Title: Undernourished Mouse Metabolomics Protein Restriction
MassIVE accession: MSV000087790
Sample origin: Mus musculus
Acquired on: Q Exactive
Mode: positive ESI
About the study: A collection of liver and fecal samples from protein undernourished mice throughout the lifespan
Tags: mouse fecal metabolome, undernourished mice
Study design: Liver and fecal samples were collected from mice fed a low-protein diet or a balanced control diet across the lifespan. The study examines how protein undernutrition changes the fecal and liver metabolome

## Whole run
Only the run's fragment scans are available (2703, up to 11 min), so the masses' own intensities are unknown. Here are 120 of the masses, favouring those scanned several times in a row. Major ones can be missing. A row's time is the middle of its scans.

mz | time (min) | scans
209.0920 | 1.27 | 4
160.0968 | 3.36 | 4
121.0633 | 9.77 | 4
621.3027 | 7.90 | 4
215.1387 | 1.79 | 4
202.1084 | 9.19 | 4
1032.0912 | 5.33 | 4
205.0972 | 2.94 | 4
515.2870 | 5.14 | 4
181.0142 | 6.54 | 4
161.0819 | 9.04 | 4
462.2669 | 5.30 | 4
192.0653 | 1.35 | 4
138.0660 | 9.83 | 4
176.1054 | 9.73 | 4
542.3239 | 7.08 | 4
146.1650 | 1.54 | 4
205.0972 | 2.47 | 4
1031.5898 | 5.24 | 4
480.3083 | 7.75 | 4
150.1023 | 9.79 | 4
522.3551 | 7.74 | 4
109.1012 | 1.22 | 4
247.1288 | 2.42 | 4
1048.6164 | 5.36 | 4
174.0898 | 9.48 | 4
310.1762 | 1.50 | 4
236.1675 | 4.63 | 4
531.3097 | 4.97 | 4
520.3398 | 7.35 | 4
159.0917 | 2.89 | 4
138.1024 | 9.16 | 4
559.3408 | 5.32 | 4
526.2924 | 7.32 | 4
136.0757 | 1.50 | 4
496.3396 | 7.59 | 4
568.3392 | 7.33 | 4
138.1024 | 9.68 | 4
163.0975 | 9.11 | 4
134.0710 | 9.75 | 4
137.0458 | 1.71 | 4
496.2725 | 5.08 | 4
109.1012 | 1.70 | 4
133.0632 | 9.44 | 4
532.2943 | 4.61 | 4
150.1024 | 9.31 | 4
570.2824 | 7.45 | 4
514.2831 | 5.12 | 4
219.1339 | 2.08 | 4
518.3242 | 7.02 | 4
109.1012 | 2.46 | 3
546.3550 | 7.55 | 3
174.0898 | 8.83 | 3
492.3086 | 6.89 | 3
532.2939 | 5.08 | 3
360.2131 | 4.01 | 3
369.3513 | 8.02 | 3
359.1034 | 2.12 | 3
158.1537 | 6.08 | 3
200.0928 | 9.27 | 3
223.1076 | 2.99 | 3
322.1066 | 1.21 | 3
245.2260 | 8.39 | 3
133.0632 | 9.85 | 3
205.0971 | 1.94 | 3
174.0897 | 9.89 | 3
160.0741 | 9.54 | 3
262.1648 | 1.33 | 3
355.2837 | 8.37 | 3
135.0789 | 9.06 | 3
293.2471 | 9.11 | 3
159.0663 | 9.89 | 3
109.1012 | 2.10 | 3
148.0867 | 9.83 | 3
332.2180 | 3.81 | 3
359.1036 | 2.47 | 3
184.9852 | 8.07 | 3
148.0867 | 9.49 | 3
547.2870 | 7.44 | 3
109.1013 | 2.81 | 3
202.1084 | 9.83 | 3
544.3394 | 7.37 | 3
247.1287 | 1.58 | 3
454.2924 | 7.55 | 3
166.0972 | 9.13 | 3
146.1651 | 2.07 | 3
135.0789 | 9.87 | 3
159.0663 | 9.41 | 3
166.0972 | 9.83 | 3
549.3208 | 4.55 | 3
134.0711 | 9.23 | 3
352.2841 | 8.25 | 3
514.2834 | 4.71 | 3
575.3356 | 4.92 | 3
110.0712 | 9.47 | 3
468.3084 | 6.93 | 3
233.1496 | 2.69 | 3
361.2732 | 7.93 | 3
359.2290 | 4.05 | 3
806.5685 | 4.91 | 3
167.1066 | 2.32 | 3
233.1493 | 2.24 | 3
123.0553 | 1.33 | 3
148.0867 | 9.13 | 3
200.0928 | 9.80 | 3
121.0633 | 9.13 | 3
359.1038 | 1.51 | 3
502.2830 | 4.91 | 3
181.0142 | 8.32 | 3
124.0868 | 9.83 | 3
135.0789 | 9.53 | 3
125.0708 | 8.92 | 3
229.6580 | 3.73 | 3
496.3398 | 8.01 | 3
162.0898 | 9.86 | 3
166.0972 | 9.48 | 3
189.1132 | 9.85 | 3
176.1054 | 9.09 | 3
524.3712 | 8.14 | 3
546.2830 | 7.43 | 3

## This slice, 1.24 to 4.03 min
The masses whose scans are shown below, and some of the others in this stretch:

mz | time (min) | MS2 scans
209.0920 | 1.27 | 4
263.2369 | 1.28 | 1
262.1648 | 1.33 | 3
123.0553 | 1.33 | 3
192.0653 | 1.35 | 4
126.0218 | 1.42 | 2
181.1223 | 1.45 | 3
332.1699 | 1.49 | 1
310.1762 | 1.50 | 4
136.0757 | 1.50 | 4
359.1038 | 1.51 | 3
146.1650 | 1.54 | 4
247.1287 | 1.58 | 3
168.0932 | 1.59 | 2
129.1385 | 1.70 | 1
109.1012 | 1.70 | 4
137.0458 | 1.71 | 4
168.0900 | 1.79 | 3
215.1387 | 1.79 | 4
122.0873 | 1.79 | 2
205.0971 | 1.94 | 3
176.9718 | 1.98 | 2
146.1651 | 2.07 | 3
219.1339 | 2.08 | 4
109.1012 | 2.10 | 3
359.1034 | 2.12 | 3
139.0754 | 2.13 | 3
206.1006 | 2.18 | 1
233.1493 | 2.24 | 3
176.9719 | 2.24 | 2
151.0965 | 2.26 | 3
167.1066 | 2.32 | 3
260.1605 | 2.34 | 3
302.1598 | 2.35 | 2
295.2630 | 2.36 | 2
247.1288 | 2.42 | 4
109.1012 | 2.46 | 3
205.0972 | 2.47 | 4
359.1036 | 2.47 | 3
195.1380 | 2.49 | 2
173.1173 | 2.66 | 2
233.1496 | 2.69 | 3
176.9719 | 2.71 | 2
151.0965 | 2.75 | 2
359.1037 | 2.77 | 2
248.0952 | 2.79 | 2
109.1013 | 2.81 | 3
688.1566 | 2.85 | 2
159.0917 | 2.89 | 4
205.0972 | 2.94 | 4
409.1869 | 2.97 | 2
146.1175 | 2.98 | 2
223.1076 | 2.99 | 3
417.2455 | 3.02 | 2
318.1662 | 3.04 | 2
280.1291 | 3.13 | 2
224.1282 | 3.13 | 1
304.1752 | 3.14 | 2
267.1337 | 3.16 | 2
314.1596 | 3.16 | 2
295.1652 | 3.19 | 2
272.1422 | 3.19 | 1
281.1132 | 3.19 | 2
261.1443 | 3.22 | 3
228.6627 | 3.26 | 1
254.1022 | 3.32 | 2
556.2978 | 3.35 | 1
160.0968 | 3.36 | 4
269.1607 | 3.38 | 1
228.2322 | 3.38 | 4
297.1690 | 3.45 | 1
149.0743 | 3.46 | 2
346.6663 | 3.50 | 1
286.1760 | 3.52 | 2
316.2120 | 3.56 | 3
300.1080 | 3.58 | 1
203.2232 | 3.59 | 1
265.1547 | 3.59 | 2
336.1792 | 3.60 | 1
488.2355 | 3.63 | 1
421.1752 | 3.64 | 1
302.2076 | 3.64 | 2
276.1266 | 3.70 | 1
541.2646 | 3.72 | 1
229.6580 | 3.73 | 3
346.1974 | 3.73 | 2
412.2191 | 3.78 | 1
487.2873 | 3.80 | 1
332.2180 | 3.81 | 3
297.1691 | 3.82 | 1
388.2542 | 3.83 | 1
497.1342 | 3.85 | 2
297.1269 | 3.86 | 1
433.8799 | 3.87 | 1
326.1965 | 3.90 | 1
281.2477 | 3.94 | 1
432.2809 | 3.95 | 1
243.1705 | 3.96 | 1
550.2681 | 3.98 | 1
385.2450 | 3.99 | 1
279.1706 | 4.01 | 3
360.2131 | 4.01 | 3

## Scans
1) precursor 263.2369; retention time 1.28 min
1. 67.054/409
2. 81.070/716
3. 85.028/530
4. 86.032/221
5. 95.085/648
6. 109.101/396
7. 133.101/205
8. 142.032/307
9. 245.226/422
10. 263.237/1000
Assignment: Losses from the precursor: H2O to 245.226. Small ions: 133.101 C10H13+, 109.101 C8H13+, 95.085 C7H11+, 81.070 C6H9+, 67.054 C5H7+. No confident formula. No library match.

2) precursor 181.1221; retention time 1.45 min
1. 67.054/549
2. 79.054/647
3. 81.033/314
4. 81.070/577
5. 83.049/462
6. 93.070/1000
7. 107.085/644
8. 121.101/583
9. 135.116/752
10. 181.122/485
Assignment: Losses from the precursor: CH2O2 to 135.116, C2H4O2 to 121.101. Small ions: 135.116 C10H15+, 121.101 C9H13+, 107.085 C8H11+, 93.070 C7H9+, 83.049 C5H7O+, 81.070 C6H9+, 81.033 C5H5O+, 79.054 C6H7+, 67.054 C5H7+. No confident formula. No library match.

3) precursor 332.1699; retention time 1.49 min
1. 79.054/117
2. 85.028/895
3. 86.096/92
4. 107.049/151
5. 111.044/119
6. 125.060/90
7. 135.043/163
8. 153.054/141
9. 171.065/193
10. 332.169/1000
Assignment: Likely the lipid CAR 8:2;O3 (C15H25NO7, [M+H]+).
Peaks: 332.169 = precursor; 171.065 = C8H11O4+ (C7H15NO3 lost); 153.054 = C8H9O3+ (C7H17NO4 lost); 135.043 = C8H7O2+; 125.060 = C7H9O2+; 111.044 = C6H7O2+; 107.049 = C7H7O+; 86.096 = C5H12N+; 85.028 = C4H5O2+; 79.054 = C6H7+

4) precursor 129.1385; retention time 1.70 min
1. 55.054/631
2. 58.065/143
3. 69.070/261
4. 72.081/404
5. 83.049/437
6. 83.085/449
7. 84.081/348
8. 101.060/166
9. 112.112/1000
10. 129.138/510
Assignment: Ion C7H17N2+, likely [M+H]+ of C7H16N2; structure open.
Peaks: 129.138 = precursor; 112.112 = C7H14N+ (NH3 lost); 84.081 = C5H10N+ (C2H7N lost); 83.085 = C6H11+ (CH6N2 lost); 72.081 = C4H10N+ (C3H7N lost); 69.070 = C5H9+ (C2H8N2 lost); 58.065 = C3H8N+ (C4H9N lost); 55.054 = C4H7+ (C3H10N2 lost)

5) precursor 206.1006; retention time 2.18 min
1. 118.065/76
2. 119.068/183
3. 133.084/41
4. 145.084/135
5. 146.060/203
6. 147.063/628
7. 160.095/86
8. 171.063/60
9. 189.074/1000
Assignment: Likely magnesium adduct ion: MgC8H17NO2Na+.

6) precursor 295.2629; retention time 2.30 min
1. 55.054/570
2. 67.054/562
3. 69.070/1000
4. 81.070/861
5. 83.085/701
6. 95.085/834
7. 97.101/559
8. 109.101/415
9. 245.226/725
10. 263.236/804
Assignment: Tentatively the lipid FA 18:1;O methyl ester (C19H36O3, [M+H-H2O]+).
Peaks: 263.236 = C18H31O+ (CH4O lost); 245.226 = C18H29+; 109.101 = C8H13+ (C11H22O2 lost); 97.101 = C7H13+ (C12H22O2 lost); 95.085 = C7H11+; 83.085 = C6H11+; 81.070 = C6H9+; 69.070 = C5H9+; 67.054 = C5H7+; 55.054 = C4H7+

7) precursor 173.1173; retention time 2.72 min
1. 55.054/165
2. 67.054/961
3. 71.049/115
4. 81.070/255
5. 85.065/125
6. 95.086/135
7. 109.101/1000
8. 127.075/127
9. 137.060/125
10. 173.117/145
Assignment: Losses from the precursor: C2H6O to 127.075, CH2O2 + H2O to 109.101. Small ions: 127.075 C7H11O2+, 109.101 C8H13+, 95.086 C7H11+, 85.065 C5H9O+, 81.070 C6H9+, 71.049 C4H7O+, 67.054 C5H7+, 55.054 C4H7+. No confident formula. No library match.

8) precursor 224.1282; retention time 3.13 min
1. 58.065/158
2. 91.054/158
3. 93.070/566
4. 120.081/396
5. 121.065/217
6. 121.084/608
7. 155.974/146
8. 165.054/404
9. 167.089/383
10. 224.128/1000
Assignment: Best ion formula, uncertain: C12H18NO3+.
Peaks: 224.128 = precursor; 165.054 = C9H9O3+ (C3H9N lost); 121.065 = C8H9O+ (C4H9NO2 lost); 120.081 = C8H10N+ (C4H8O3 lost); 93.070 = C7H9+ (C5H9NO3 lost); 91.054 = C7H7+ (C5H11NO3 lost); 58.065 = C3H8N+ (C9H10O3 lost)

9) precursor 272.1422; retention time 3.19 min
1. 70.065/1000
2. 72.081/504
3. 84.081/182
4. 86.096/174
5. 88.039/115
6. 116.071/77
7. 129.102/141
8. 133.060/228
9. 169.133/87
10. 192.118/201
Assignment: Small ions: 169.133 C9H17N2O+, 129.102 C6H13N2O+, 116.071 C5H10NO2+, 88.039 C3H6NO2+, 86.096 C5H12N+, 84.081 C5H10N+, 72.081 C4H10N+, 70.065 C4H8N+. Often a marker: 86.096 (leucine or isoleucine immonium), 84.081 (lysine or pipecolate immonium), 70.065 (proline immonium); isomers are possible. Ranked ion formulas (unconfirmed): C12H22N3O2S+, score 0.35. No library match.

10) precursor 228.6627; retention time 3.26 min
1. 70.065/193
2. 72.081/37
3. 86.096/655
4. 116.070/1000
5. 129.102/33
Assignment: No confident formula. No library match.

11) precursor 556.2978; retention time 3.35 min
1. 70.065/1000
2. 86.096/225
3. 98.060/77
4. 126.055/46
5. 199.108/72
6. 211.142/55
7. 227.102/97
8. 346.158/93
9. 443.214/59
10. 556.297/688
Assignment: Small ions: 98.060 C5H8NO+, 86.096 C5H12N+, 70.065 C4H8N+. Often a marker: 86.096 (leucine or isoleucine immonium), 70.065 (proline immonium); isomers are possible. No confident formula. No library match.

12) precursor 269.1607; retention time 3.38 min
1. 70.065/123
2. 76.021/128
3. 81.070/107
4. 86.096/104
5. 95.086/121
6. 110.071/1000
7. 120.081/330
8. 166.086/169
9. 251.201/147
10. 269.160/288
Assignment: [M+H]+ of C12H20N4O3; probably Histidinyl-Isoleucine, CCC(C)C(NC(=O)C(N)Cc1c[nH]cn1)C(=O)O or a near isomer. Class: Carboxylic acids and derivatives.
Structure candidates for C12H20N4O3 [M+H]+, most likely first: Histidinyl-Isoleucine, CCC(C)C(NC(=O)C(N)Cc1c[nH]cn1)C(=O)O, p=0.31; Histidinyl-Leucine, CC(C)CC(NC(=O)C(N)Cc1c[nH]cn1)C(=O)O, p=0.15; other, p=0.54
Peaks: 269.160 = precursor; 166.086 = C9H12NO2+ (C3H9N3O lost); 120.081 = C8H10N+ (C4H11N3O3 lost); 110.071 = C5H8N3+ (C7H13NO3 lost); 95.086 = C7H11+ (C5H10N4O3 lost); 86.096 = C5H12N+ (C7H9N3O3 lost); 81.070 = C6H9+ (C6H12N4O3 lost); 70.065 = C4H8N+ (C8H13N3O3 lost)

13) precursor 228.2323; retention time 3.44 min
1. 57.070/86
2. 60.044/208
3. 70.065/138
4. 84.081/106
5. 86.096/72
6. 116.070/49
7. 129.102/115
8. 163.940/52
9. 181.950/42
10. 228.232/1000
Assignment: Ion C14H30NO+, likely [M+H]+ of C14H29NO; structure open.
Peaks: 228.232 = precursor; 86.096 = C5H12N+ (C9H18O lost); 84.081 = C5H10N+ (C9H20O lost); 70.065 = C4H8N+ (C10H22O lost); 60.044 = C2H6NO+ (C12H24 lost); 57.070 = C4H9+ (C10H21NO lost)

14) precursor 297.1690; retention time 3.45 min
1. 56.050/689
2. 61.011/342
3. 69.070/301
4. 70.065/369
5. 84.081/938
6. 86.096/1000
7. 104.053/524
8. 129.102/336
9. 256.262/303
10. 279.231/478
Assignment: Small ions: 129.102 C6H13N2O+, 86.096 C5H12N+, 84.081 C5H10N+, 70.065 C4H8N+, 69.070 C5H9+, 56.050 C3H6N+. Often a marker: 86.096 (leucine or isoleucine immonium), 84.081 (lysine or pipecolate immonium), 70.065 (proline immonium); isomers are possible. No confident formula. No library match.

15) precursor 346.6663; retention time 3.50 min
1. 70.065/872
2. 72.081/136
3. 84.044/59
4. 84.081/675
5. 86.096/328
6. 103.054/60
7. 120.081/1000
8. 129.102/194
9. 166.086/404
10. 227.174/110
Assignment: Small ions: 129.102 C6H13N2O+, 120.081 C8H10N+, 103.054 C8H7+, 86.096 C5H12N+, 84.081 C5H10N+, 84.044 C4H6NO+, 72.081 C4H10N+, 70.065 C4H8N+. Often a marker: 120.081 (phenylalanine immonium), 86.096 (leucine or isoleucine immonium), 84.081 (lysine or pipecolate immonium); isomers are possible. No confident formula. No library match.

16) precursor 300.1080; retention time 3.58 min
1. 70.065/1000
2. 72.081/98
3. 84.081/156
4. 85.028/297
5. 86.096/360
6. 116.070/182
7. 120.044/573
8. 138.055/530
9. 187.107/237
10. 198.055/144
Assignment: Losses from the precursor: C6H10O5 to 138.055, C6H12O6 to 120.044. Small ions: 138.055 C7H8NO2+, 116.070 C5H10NO2+, 86.096 C5H12N+, 85.028 C4H5O2+, 84.081 C5H10N+, 72.081 C4H10N+, 70.065 C4H8N+. Often a marker: 86.096 (leucine or isoleucine immonium), 84.081 (lysine or pipecolate immonium), 70.065 (proline immonium); isomers are possible. Ranked ion formulas (unconfirmed): C13H18NO7+, score 0.26. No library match.

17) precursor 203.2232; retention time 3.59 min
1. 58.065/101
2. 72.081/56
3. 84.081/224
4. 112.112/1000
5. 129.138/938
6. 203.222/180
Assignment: The ion is C10H27N4+.
Peaks: 203.222 = precursor; 129.138 = C7H17N2+ (C3H10N2 lost); 84.081 = C5H10N+; 72.081 = C4H10N+ (C6H17N3 lost); 58.065 = C3H8N+ (C7H19N3 lost)

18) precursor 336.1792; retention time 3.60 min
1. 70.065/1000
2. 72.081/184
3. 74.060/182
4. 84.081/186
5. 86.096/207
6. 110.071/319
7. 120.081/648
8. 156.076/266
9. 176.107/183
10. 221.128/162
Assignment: Small ions: 156.076 C6H10N3O2+, 120.081 C8H10N+, 110.071 C5H8N3+, 86.096 C5H12N+, 84.081 C5H10N+, 74.060 C3H8NO+, 72.081 C4H10N+, 70.065 C4H8N+. Often a marker: 120.081 (phenylalanine immonium), 110.071 (histidine immonium), 86.096 (leucine or isoleucine immonium); isomers are possible. No confident formula. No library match.

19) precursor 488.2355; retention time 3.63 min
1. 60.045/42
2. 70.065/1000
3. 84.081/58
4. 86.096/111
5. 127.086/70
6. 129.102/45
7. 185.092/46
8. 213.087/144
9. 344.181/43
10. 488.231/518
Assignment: Small ions: 127.086 C6H11N2O+, 86.096 C5H12N+, 84.081 C5H10N+, 70.065 C4H8N+. Often a marker: 70.065 (proline immonium); isomers are possible. Ranked ion formulas (unconfirmed): C20H34N5O9+, score 0.15; C23H35N3NaO7+, score 0.11. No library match.

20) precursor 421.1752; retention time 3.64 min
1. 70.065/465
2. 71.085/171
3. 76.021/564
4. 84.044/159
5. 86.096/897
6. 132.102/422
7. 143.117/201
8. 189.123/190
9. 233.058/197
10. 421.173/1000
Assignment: Small ions: 143.117 C7H15N2O+, 132.102 C6H14NO2+, 86.096 C5H12N+, 84.044 C4H6NO+, 71.085 C5H11+, 70.065 C4H8N+. Often a marker: 86.096 (leucine or isoleucine immonium), 84.044 (glutamate or glutamine fragment), 70.065 (proline immonium); isomers are possible. Ranked ion formulas (unconfirmed): C16H29N4O7S+, score 0.17. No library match.

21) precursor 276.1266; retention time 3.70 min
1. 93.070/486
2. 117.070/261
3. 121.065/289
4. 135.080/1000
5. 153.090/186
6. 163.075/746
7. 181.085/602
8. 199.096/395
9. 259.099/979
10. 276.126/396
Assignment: Ion C12H22NO4S+, likely [M+NH4]+ of C12H18O4S; structure open.
Peaks: 276.126 = precursor; 259.099 = C12H19O4S+ (NH3 lost); 199.096 = C10H15O4+ (C2H7NS lost); 181.085 = C10H13O3+; 163.075 = C10H11O2+; 153.090 = C9H13O2+ (C3H9NO2S lost); 135.080 = C9H11O+; 121.065 = C8H9O+; 117.070 = C9H9+; 93.070 = C7H9+ (C5H13NO4S lost)

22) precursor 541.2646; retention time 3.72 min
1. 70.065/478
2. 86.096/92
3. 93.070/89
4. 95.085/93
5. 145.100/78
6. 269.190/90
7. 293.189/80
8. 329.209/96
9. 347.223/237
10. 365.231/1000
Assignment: Losses from the precursor: C6H8O6 to 365.231. Small ions: 145.100 C11H13+, 95.085 C7H11+, 93.070 C7H9+, 86.096 C5H12N+, 70.065 C4H8N+. Often a marker: 70.065 (proline immonium); isomers are possible. No confident formula. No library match.

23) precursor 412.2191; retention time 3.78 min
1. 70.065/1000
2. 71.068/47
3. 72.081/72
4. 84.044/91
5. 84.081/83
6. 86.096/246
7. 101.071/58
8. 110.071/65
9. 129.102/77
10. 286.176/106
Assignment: Small ions: 129.102 C6H13N2O+, 110.071 C5H8N3+, 101.071 C4H9N2O+, 86.096 C5H12N+, 84.081 C5H10N+, 84.044 C4H6NO+, 72.081 C4H10N+, 70.065 C4H8N+. Often a marker: 86.096 (leucine or isoleucine immonium), 70.065 (proline immonium); isomers are possible. Ranked ion formulas (unconfirmed): C18H30N5O6+, score 0.13. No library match.

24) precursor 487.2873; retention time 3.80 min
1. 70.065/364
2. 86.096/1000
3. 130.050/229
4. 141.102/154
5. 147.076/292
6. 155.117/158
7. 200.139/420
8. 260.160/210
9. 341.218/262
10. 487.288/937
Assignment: Small ions: 155.117 C8H15N2O+, 147.076 C5H11N2O3+, 141.102 C7H13N2O+, 130.050 C5H8NO3+, 86.096 C5H12N+, 70.065 C4H8N+. Often a marker: 86.096 (leucine or isoleucine immonium), 70.065 (proline immonium); isomers are possible. Ranked ion formulas (unconfirmed): C21H39N6O7+, score 0.38. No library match.

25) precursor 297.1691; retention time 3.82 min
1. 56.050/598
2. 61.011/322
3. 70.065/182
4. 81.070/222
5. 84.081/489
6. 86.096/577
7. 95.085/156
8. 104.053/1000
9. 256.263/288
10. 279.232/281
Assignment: Small ions: 95.085 C7H11+, 86.096 C5H12N+, 84.081 C5H10N+, 81.070 C6H9+, 70.065 C4H8N+, 56.050 C3H6N+. Often a marker: 86.096 (leucine or isoleucine immonium), 84.081 (lysine or pipecolate immonium), 70.065 (proline immonium); isomers are possible. No confident formula. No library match.

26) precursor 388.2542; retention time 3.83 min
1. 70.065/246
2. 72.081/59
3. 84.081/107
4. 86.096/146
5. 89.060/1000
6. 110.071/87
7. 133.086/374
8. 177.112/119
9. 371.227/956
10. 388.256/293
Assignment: The ion is C16H38NO9+. Class: Organooxygen compounds.
Peaks: 388.256 = precursor; 371.227 = C16H35O9+ (NH3 lost); 177.112 = C8H17O4+; 133.086 = C6H13O3+; 89.060 = C4H9O2+

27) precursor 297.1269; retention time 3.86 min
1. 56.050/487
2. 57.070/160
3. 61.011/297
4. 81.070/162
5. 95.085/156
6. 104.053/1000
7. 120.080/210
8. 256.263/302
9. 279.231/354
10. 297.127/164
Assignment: Ion C14H21N2O3S+, likely [M+H]+ of C14H20N2O3S; structure open. Class: Carboxylic acids and derivatives.
Peaks: 297.127 = precursor; 120.080 = C8H10N+ (C6H11NO3S lost); 104.053 = C4H10NS+ (C10H11NO3 lost); 95.085 = C7H11+; 81.070 = C6H9+; 61.011 = C2H5S+; 57.070 = C4H9+; 56.050 = C3H6N+

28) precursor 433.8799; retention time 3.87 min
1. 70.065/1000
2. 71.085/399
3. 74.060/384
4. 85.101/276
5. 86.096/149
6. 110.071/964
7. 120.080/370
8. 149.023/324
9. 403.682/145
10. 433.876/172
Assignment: Small ions: 120.080 C8H10N+, 110.071 C5H8N3+, 86.096 C5H12N+, 85.101 C6H13+, 74.060 C3H8NO+, 71.085 C5H11+, 70.065 C4H8N+. Often a marker: 120.080 (phenylalanine immonium), 110.071 (histidine immonium), 70.065 (proline immonium); isomers are possible. No confident formula. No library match.

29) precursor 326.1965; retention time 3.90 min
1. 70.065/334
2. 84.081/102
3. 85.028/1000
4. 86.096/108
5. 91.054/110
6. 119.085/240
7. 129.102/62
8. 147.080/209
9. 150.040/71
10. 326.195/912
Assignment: Level 3: CAR 10:3;O | C17H27NO5 | [M+H]+.
Peaks: 326.195 = precursor; 150.040 = C4H8NO5+ (C13H20 lost); 147.080 = C10H11O+ (C7H17NO4 lost); 119.085 = C9H11+; 91.054 = C7H7+; 86.096 = C5H12N+; 85.028 = C4H5O2+; 84.081 = C5H10N+; 70.065 = C4H8N+

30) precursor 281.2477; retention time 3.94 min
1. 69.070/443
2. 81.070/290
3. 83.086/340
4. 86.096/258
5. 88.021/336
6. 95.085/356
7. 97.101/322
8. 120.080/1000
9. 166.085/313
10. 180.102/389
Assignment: Small ions: 97.101 C7H13+, 95.085 C7H11+, 83.086 C6H11+, 81.070 C6H9+, 69.070 C5H9+. No confident formula. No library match.

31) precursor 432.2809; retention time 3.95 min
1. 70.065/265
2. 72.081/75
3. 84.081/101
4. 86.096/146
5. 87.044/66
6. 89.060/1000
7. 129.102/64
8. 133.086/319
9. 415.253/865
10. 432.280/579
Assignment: The ion is C18H42NO10+.
Peaks: 432.280 = precursor; 415.253 = C18H39O10+ (NH3 lost); 133.086 = C6H13O3+; 89.060 = C4H9O2+; 87.044 = C4H7O2+

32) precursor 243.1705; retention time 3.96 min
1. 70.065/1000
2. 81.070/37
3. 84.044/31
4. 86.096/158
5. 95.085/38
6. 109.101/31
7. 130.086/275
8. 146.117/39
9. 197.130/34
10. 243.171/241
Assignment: Ion C12H23N2O3+, likely [M+H]+ of C12H22N2O3; structure open. Class: Carboxylic acids and derivatives.
Peaks: 243.171 = precursor; 130.086 = C6H12NO2+ (C6H11NO lost); 86.096 = C5H12N+ (C7H11NO3 lost); 70.065 = C4H8N+ (C8H15NO3 lost)

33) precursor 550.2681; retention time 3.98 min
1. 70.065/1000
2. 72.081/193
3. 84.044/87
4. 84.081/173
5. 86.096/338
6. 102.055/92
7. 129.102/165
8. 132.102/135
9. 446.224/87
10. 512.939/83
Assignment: Small ions: 132.102 C6H14NO2+, 129.102 C6H13N2O+, 102.055 C4H8NO2+, 86.096 C5H12N+, 84.081 C5H10N+, 84.044 C4H6NO+, 72.081 C4H10N+, 70.065 C4H8N+. Often a marker: 86.096 (leucine or isoleucine immonium), 84.081 (lysine or pipecolate immonium), 70.065 (proline immonium); isomers are possible. No confident formula. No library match.

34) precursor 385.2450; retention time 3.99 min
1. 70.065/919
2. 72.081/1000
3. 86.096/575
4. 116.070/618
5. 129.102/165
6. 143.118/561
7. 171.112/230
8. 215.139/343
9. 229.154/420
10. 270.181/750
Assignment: Ion C18H33N4O5+, likely [M+H]+ of C18H32N4O5; structure open.
Peaks: 270.181 = C13H24N3O3+ (C5H9NO2 lost); 229.154 = C11H21N2O3+ (C7H12N2O2 lost); 215.139 = C10H19N2O3+ (C8H14N2O2 lost); 171.112 = C8H15N2O2+; 143.118 = C7H15N2O+; 129.102 = C6H13N2O+; 116.070 = C5H10NO2+; 86.096 = C5H12N+; 72.081 = C4H10N+; 70.065 = C4H8N+

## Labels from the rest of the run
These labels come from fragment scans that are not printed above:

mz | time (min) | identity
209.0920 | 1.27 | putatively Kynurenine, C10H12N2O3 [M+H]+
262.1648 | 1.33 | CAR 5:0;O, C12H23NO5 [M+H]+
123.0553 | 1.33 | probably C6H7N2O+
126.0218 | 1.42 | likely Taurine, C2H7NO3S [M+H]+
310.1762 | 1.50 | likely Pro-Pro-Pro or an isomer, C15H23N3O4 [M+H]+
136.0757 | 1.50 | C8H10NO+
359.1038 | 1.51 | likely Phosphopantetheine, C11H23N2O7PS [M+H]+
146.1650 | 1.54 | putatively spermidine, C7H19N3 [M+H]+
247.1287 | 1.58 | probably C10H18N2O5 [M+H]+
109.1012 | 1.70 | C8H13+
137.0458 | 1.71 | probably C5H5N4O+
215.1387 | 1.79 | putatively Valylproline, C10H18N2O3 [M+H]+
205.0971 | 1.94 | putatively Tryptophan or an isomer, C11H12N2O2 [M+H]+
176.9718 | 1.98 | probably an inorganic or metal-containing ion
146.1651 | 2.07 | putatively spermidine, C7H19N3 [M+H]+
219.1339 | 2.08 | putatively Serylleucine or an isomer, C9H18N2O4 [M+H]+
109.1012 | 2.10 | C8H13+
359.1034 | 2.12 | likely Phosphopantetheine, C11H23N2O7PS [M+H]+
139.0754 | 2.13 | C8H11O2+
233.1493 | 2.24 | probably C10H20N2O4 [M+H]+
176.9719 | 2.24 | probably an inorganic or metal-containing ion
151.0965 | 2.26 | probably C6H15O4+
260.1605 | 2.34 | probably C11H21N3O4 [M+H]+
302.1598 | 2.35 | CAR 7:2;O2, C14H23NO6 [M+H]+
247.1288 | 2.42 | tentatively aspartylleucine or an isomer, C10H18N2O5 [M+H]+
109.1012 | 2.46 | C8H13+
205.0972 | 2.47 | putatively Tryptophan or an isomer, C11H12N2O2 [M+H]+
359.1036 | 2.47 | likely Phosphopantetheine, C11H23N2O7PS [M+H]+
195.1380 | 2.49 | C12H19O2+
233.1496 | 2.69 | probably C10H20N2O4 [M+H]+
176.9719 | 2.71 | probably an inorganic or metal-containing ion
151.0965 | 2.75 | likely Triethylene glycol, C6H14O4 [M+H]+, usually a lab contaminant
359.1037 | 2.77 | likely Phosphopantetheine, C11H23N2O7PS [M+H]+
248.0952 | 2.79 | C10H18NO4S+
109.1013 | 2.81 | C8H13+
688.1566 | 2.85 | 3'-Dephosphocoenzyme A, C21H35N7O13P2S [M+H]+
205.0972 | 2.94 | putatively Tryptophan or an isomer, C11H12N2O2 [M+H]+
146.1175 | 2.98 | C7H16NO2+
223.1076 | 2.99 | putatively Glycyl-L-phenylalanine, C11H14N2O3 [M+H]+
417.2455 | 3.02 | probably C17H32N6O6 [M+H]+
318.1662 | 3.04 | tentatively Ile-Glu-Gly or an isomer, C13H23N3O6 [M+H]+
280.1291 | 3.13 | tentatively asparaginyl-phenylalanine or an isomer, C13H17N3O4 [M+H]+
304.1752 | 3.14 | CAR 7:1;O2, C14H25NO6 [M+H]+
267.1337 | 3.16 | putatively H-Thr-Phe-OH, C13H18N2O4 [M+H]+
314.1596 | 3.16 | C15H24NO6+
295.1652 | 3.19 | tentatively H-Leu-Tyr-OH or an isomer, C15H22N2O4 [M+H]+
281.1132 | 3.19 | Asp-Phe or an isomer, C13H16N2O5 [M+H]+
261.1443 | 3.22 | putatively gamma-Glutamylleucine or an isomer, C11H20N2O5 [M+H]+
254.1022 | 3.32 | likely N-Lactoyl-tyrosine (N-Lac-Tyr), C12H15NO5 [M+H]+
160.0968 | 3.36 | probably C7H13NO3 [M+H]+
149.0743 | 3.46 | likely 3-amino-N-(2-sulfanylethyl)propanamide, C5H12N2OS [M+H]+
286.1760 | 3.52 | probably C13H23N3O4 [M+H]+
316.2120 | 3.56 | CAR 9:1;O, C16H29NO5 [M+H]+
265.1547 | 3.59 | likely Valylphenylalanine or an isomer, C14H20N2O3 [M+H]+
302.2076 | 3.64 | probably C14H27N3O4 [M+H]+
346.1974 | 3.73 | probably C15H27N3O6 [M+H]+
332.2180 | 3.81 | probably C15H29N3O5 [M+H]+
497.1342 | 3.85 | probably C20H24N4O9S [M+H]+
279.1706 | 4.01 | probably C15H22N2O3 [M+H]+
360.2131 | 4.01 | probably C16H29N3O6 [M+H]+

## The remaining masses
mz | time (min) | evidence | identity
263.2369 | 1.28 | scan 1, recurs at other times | not assigned (perhaps background, or a peak's tail)
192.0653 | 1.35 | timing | probably [M+H-NH3]+ of the molecule that gives 209.0920 (putatively Kynurenine)
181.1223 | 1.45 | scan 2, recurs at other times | not assigned (perhaps background, or a peak's tail)
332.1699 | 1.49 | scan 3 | likely CAR 8:2;O3, C15H25NO7 [M+H]+
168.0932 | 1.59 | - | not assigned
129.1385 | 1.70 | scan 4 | probably C7H16N2 [M+H]+
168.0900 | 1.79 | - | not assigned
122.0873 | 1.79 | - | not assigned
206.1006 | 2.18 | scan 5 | probably a magnesium adduct ion
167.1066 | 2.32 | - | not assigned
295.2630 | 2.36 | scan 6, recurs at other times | tentatively FA 18:1;O methyl ester, C19H36O3 [M+H-H2O]+ (perhaps background, or a peak's tail)
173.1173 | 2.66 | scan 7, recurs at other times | not assigned (perhaps background, or a peak's tail)
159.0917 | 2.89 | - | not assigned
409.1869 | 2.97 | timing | probably [2M+H]+ of the molecule that gives 205.0972 (putatively Tryptophan or an isomer)
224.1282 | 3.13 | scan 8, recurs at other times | tentatively C12H18NO3+ (perhaps background, or a peak's tail)
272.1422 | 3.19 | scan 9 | not assigned
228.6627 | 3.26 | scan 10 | not assigned
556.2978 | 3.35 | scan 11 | not assigned
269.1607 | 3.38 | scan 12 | likely Histidinyl-Isoleucine or an isomer, C12H20N4O3 [M+H]+
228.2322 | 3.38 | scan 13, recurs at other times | probably C14H29NO [M+H]+ (perhaps background, or a peak's tail)
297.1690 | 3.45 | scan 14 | not assigned
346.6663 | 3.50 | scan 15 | not assigned
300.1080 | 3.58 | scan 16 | not assigned
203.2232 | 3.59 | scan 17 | C10H27N4+
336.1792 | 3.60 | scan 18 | not assigned
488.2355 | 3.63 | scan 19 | not assigned
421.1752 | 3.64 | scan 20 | not assigned
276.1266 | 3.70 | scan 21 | probably C12H18O4S [M+NH4]+
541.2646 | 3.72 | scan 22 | not assigned
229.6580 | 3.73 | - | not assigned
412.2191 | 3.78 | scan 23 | not assigned
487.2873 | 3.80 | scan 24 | not assigned
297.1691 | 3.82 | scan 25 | not assigned
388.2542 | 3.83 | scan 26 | C16H38NO9+
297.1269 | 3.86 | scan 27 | probably C14H20N2O3S [M+H]+
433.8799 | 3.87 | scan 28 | not assigned
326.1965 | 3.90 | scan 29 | CAR 10:3;O, C17H27NO5 [M+H]+
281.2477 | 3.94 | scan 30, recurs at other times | not assigned (perhaps background, or a peak's tail)
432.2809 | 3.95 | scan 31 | C18H42NO10+
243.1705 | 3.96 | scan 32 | probably C12H22N2O3 [M+H]+
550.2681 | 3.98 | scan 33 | not assigned
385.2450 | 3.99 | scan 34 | probably C18H32N4O5 [M+H]+

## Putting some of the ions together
- At 1.27 min, 2 masses probably come from one molecule, putatively Kynurenine (C10H12N2O3): 209.0920 [M+H]+ and 192.0653 [M+H-NH3]+.
- At 2.94 min, 2 masses probably come from one molecule, putatively Tryptophan or an isomer (C11H12N2O2): 205.0972 [M+H]+ and 409.1869 [2M+H]+.